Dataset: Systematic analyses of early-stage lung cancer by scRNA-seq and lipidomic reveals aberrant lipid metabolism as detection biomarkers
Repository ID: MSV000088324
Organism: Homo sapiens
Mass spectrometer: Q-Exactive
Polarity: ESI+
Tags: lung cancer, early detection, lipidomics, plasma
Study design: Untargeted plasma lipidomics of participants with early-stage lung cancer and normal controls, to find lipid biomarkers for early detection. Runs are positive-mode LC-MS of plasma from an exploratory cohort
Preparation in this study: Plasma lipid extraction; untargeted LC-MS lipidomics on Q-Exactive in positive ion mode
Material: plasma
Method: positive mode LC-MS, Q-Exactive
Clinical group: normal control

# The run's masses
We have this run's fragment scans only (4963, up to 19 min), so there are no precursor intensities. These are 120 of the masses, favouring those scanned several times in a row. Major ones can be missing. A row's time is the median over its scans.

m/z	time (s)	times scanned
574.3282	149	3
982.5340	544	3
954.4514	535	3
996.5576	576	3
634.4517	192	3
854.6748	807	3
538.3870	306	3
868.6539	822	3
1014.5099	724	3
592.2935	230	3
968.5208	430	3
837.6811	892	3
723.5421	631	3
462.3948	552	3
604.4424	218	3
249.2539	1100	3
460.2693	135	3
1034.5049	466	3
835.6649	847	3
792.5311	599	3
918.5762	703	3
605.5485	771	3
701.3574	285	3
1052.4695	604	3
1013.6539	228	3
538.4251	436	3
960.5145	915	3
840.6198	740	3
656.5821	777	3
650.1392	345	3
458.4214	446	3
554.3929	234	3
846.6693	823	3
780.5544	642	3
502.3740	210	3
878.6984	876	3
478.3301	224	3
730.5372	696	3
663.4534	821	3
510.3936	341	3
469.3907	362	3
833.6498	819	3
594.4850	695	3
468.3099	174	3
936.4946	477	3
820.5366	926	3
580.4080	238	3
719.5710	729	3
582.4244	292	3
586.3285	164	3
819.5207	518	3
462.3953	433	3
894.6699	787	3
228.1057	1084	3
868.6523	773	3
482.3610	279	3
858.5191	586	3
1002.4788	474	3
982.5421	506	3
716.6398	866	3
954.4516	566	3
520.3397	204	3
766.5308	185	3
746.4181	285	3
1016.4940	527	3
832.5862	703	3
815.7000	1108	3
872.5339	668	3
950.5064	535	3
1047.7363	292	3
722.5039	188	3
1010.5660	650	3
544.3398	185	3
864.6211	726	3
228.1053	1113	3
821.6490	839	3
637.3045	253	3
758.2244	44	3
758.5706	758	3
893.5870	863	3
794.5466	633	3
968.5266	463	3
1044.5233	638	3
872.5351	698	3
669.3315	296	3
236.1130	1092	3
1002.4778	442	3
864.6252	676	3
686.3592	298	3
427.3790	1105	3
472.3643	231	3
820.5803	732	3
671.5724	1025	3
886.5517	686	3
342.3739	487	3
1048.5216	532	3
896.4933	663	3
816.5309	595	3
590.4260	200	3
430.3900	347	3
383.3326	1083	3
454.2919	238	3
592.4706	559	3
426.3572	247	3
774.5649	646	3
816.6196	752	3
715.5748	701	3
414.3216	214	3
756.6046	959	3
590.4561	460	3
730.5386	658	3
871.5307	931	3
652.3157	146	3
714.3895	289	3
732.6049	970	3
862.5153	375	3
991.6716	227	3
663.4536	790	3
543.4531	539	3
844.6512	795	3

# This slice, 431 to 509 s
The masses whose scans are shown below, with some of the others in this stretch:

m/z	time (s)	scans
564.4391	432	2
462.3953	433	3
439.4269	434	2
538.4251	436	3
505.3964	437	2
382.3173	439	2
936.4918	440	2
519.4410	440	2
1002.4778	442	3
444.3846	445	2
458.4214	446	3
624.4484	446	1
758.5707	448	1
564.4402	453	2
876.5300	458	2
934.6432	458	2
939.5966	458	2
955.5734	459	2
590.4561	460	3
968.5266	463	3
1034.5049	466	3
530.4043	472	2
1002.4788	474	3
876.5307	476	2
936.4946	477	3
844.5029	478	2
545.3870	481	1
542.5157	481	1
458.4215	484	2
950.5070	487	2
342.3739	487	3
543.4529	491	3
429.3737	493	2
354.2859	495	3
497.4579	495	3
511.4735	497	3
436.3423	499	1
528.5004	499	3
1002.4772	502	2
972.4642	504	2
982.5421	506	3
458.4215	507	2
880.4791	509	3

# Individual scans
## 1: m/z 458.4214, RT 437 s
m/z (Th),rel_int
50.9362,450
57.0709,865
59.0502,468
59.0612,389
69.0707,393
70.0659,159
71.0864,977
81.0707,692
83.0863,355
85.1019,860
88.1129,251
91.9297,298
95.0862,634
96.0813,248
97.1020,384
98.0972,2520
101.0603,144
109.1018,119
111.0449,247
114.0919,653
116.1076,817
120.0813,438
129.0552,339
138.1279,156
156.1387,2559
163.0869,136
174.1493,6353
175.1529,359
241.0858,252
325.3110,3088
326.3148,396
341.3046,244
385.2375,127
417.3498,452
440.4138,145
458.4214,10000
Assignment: Composition C27H56NO4+; not identified further. Estimated probability 0.97. Likely class: Fatty Acyls.
Structure candidates for C27H55NO4 [M+H]+, most likely first:
CCCCCCCCCCCCCCCCCC(=O)OC(C)CN(CC(C)O)CC(C)O (in silico): 0.12
none of these: 0.88
Peak formulas, by exact mass:
458.4214 C27H56NO4+ (precursor)
325.3110 C21H41O2+
174.1493 C9H20NO2+
156.1387 C9H18NO+
129.0552 C6H9O3+
120.0813 C8H10N+
116.1076 C6H14NO+
114.0919 C6H12NO+
98.0972 C6H12N+
97.1020 C7H13+
95.0862 C7H11+
85.1019 C6H13+
83.0863 C6H11+
81.0707 C6H9+
71.0864 C5H11+
69.0707 C5H9+
59.0502 C3H7O+
57.0709 C4H9+

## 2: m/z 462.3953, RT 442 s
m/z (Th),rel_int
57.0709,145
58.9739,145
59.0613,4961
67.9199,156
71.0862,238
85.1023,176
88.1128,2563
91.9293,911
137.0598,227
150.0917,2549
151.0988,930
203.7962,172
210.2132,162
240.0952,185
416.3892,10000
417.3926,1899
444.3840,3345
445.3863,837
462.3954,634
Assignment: Composition C29H52NO3+; not identified further. This scan alone may not settle the call. Estimated probability 0.92.
Peak formulas, by exact mass:
462.3954 C29H52NO3+ (precursor)
444.3840 C29H50NO2+ (H2O lost)
416.3892 C28H50NO+ (CH2O2 lost)
150.0917 C9H12NO+
88.1128 C5H14N+

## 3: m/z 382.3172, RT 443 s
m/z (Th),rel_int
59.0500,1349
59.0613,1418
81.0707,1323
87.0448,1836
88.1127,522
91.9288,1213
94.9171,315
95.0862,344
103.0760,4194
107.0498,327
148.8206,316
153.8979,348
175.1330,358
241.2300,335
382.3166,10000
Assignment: By mass alone: 95.0862 C7H11+, 88.1127 C5H14N+, 87.0448 C4H7O2+, 81.0707 C6H9+, 59.0613 C2H7N2+, 59.0500 C3H7O+. Candidate ion formulas, none certain: C20H40N5O2+, score 0.29. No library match.

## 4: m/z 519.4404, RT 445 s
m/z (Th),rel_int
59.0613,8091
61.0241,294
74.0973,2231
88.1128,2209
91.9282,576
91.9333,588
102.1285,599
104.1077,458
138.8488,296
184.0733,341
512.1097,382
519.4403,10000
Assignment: Composition C31H60NaO4+; not identified further. Another ion of the same compound would help confirm this. Some main peaks are unassigned, so the spectrum may be mixed.

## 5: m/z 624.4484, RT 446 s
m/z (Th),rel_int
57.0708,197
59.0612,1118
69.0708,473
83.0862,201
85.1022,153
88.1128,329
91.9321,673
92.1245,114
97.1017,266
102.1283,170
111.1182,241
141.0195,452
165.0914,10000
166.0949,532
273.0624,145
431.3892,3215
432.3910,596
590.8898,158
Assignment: Ion C35H62NO8+, likely [M+NH4]+ of C35H58O8; structure open. Estimated probability 0.99. Likely class: Prenol lipids.
Structure candidates for C35H58O8 [M+NH4]+, most likely first:
Cc1c(C)c2c(c(C)c1OC1OC(C(=O)O)C(O)C(O)C1O)CCC(C)(CCCC(C)CCCC(C)CCCC(C)C)O2 (in silico): 0.21
none of these: 0.79
Peak formulas, by exact mass:
431.3892 C29H51O2+
165.0914 C10H13O2+
141.0195 C6H5O4+
69.0708 C5H9+

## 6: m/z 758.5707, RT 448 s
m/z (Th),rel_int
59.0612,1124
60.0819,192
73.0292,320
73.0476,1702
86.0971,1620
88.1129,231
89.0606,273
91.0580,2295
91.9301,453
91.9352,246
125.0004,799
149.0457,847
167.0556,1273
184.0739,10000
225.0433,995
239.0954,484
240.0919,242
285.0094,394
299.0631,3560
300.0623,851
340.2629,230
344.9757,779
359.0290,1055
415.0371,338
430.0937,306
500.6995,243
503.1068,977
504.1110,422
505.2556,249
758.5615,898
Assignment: phosphatidylcholine; PC 34:2; C42H80NO8P; [M+H]+.
Peak formulas, by exact mass:
149.0457 C5H9O5+
125.0004 C2H6O4P+
86.0971 C5H12N+

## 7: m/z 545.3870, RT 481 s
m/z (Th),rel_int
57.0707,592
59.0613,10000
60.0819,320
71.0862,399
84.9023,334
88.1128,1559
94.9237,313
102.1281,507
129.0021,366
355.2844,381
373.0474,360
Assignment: By mass alone: 102.1281 C6H16N+, 88.1128 C5H14N+, 59.0613 C2H7N2+, 57.0707 C4H9+. No formula scored well. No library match.

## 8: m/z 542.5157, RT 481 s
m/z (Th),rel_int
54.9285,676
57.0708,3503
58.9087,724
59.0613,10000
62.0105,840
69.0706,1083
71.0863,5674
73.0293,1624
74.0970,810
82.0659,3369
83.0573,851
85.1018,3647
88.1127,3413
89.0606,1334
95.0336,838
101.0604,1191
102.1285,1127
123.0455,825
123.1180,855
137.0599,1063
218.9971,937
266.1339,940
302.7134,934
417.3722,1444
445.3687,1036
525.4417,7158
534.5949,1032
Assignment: Tentative composition C33H68NO4+. This spectrum alone may not be enough to confirm it. Estimated probability 0.77.
Peak formulas, by exact mass:
137.0599 C8H9O2+
123.1180 C9H15+
123.0455 C7H7O2+
102.1285 C6H16N+
101.0604 C5H9O2+
95.0336 C2H7O4+
88.1127 C5H14N+
85.1018 C6H13+
82.0659 C5H8N+
74.0970 C4H12N+
73.0293 C3H5O2+
71.0863 C5H11+
69.0706 C5H9+
57.0708 C4H9+

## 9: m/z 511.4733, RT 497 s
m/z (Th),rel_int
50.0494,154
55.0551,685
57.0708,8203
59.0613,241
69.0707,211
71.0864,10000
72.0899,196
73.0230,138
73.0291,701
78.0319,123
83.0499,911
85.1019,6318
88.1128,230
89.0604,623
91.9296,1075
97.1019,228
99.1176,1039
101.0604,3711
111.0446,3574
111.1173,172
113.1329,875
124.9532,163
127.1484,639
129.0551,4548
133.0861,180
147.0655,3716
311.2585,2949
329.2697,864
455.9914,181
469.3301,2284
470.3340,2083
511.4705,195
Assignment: Composition C32H63O4+; not identified further. Estimated probability 0.99. Likely class: Fatty Acyls.
Peak formulas, by exact mass:
511.4705 C32H63O4+ (precursor)
329.2697 C19H37O4+
311.2585 C19H35O3+
147.0655 C6H11O4+
129.0551 C6H9O3+
127.1484 C9H19+
113.1329 C8H17+
111.0446 C6H7O2+
101.0604 C5H9O2+
99.1176 C7H15+
85.1019 C6H13+
83.0499 C5H7O+
73.0291 C3H5O2+
71.0864 C5H11+
57.0708 C4H9+
55.0551 C4H7+

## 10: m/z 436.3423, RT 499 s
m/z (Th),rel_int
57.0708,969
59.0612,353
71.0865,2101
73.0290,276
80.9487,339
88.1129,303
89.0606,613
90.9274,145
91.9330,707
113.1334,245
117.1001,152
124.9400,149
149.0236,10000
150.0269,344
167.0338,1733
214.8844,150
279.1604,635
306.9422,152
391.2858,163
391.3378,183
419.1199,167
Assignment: Ion C26H46NO4+, likely [M+NH4]+ of C26H42O4; structure open. Estimated probability 0.90. Likely class: Benzene and substituted derivatives.
Structure candidates for C26H42O4 [M+NH4]+, most likely first:
Dinonyl phthalate, CCCCCCCCCOC(=O)c1ccccc1C(=O)OCCCCCCCCC: 0.11
Octyl decyl phthalate, CCCCCCCCCCOC(=O)c1ccccc1C(=O)OCCCCCCCC: 0.05
1-O-heptyl 2-O-undecyl benzene-1,2-dicarboxylate, CCCCCCCCCCCOC(=O)c1ccccc1C(=O)OCCCCCCC: 0.04
bis(2-ethylheptyl) benzene-1,2-dicarboxylate, CCCCCC(CC)COC(=O)c1ccccc1C(=O)OCC(CC)CCCCC: 0.03
none of these: 0.77
Peak formulas, by exact mass:
279.1604 C16H23O4+
167.0338 C8H7O4+
149.0236 C8H5O3+
71.0865 C5H11+
57.0708 C4H9+

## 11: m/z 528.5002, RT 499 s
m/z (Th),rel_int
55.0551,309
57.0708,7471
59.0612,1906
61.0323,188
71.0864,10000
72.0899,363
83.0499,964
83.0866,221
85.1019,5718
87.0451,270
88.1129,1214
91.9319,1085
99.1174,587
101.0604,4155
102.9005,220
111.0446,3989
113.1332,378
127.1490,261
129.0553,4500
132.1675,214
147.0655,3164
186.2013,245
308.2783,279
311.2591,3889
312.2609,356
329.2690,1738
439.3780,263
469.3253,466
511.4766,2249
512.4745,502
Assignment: Composition C32H66NO4+; not identified further. Estimated probability 1.00. Likely class: Fatty Acyls.
Peak formulas, by exact mass:
512.4745 C31H62NO4+ (CH4 lost)
511.4766 C32H63O4+ (NH3 lost)
329.2690 C19H37O4+
147.0655 C6H11O4+
129.0553 C6H9O3+
111.0446 C6H7O2+
101.0604 C5H9O2+
99.1174 C7H15+
85.1019 C6H13+
83.0499 C5H7O+
71.0864 C5H11+
57.0708 C4H9+

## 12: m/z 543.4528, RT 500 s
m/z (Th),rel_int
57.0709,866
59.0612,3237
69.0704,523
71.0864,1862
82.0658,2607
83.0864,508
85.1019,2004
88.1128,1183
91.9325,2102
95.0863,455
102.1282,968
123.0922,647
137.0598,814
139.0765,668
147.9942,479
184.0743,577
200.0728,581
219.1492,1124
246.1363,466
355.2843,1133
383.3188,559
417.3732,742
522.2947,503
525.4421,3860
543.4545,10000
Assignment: Best formula C34H58N2O3 as [M+H]+; not identified further.
Peak formulas, by exact mass:
543.4545 C34H59N2O3+ (precursor)
525.4421 C34H57N2O2+ (H2O lost)
417.3732 C28H49O2+
219.1492 C13H19N2O+
200.0728 C12H10NO2+
139.0765 C8H11O2+
137.0598 C8H9O2+
123.0922 C7H11N2+
102.1282 C6H16N+
95.0863 C7H11+
88.1128 C5H14N+
85.1019 C6H13+
83.0864 C6H11+
82.0658 C5H8N+
71.0864 C5H11+
69.0704 C5H9+
59.0612 C2H7N2+
57.0709 C4H9+

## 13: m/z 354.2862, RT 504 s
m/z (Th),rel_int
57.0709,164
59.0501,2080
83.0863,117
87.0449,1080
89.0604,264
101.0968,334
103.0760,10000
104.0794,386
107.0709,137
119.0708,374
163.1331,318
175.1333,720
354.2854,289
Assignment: Ion C17H40NO6+, likely [M+NH4]+ of C17H36O6; structure open. Estimated probability 0.95. Likely class: Organooxygen compounds.
Structure candidates for C17H36O6 [M+NH4]+, most likely first:
CCCCOCCOCCOCOCCOCCOCCCC: 0.42
none of these: 0.58
Peak formulas, by exact mass:
354.2854 C17H40NO6+ (precursor)
175.1333 C9H19O3+
103.0760 C5H11O2+
87.0449 C4H7O2+
59.0501 C3H7O+

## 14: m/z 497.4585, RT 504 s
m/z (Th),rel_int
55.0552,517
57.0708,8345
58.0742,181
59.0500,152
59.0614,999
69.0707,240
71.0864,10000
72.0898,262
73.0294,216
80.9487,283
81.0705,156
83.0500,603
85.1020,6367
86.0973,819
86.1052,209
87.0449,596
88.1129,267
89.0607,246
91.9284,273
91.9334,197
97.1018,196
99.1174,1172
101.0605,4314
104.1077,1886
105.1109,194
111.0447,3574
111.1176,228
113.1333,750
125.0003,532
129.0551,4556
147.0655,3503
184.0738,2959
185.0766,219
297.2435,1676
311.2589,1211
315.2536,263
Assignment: Composition C31H61O4+; not identified further. Estimated probability 0.99. Likely class: Fatty Acyls.
Peak formulas, by exact mass:
311.2589 C19H35O3+
297.2435 C18H33O3+
147.0655 C6H11O4+
129.0551 C6H9O3+
113.1333 C8H17+
111.0447 C6H7O2+
101.0605 C5H9O2+
99.1174 C7H15+
87.0449 C4H7O2+
85.1020 C6H13+
83.0500 C5H7O+
71.0864 C5H11+
57.0708 C4H9+
55.0552 C4H7+

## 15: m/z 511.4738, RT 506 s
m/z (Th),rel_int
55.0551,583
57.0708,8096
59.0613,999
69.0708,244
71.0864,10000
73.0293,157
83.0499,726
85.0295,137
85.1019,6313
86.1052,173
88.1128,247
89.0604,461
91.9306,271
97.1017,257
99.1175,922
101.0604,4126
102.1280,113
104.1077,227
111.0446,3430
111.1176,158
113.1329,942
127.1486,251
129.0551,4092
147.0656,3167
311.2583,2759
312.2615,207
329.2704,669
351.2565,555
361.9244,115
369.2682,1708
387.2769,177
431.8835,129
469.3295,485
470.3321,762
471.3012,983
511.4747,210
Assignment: Composition C32H63O4+; not identified further. Estimated probability 0.99. Likely class: Fatty Acyls.
Peak formulas, by exact mass:
511.4747 C32H63O4+ (precursor)
329.2704 C19H37O4+
311.2583 C19H35O3+
147.0656 C6H11O4+
129.0551 C6H9O3+
113.1329 C8H17+
111.0446 C6H7O2+
101.0604 C5H9O2+
99.1175 C7H15+
85.1019 C6H13+
83.0499 C5H7O+
71.0864 C5H11+
57.0708 C4H9+
55.0551 C4H7+

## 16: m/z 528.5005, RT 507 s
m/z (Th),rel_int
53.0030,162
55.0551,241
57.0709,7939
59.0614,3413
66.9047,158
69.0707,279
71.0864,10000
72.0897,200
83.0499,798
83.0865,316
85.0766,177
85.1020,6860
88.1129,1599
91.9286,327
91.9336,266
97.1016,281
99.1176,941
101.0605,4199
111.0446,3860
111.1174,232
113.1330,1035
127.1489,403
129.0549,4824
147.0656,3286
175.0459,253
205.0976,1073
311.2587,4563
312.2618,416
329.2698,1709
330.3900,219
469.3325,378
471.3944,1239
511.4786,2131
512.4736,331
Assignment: Ion C32H66NO4+, likely [M+NH4]+ of C32H62O4; structure open. Estimated probability 0.99. Likely class: Fatty Acyls.
Structure candidates for C32H62O4 [M+NH4]+, most likely first:
bis(11-methyldodecyl) hexanedioate, CC(C)CCCCCCCCCCOC(=O)CCCCC(=O)OCCCCCCCCCCC(C)C: 0.23
ditridecyl hexanedioate, CCCCCCCCCCCCCOC(=O)CCCCC(=O)OCCCCCCCCCCCCC: 0.06
bis(3-butylnonyl) hexanedioate, CCCCCCC(CCCC)CCOC(=O)CCCCC(=O)OCCC(CCCC)CCCCCC: 0.05
none of these: 0.66
Peak formulas, by exact mass:
511.4786 C32H63O4+ (NH3 lost)
329.2698 C19H37O4+
147.0656 C6H11O4+
129.0549 C6H9O3+
127.1489 C9H19+
113.1330 C8H17+
111.0446 C6H7O2+
101.0605 C5H9O2+
99.1176 C7H15+
85.1020 C6H13+
83.0499 C5H7O+
71.0864 C5H11+
57.0709 C4H9+

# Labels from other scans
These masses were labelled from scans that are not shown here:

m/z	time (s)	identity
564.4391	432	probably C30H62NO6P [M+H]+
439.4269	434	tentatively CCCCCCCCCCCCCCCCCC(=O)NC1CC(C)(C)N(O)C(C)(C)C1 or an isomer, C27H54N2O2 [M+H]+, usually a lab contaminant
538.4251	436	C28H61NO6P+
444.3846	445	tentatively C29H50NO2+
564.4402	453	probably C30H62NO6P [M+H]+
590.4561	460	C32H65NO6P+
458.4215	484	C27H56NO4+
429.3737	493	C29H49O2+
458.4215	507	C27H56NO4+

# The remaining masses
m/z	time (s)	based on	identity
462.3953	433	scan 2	probably C29H52NO3+
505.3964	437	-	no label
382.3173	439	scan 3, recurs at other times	no label (perhaps background, or a peak's tail)
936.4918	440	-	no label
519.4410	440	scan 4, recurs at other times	probably C31H60NaO4+ (the spectrum may be mixed) (perhaps background, or a peak's tail)
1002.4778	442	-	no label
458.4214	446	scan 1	C27H56NO4+
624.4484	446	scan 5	probably C35H58O8 [M+NH4]+
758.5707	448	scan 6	PC 34:2, C42H80NO8P [M+H]+
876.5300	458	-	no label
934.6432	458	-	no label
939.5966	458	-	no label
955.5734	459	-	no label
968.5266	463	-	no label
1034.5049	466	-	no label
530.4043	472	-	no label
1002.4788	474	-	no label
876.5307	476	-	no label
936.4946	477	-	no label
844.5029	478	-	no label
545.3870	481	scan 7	no label
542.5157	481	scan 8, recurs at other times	tentatively C33H68NO4+ (perhaps background, or a peak's tail)
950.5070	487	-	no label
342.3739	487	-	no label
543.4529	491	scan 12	probably C34H58N2O3 [M+H]+
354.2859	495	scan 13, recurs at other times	probably C17H36O6 [M+NH4]+ (perhaps background, or a peak's tail)
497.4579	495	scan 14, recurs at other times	C31H61O4+ (perhaps background, or a peak's tail)
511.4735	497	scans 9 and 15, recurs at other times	C32H63O4+ (perhaps background, or a peak's tail)
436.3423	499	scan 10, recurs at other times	probably C26H42O4 [M+NH4]+ (perhaps background, or a peak's tail)
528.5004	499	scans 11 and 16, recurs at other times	probably C32H62O4 [M+NH4]+ (perhaps background, or a peak's tail)
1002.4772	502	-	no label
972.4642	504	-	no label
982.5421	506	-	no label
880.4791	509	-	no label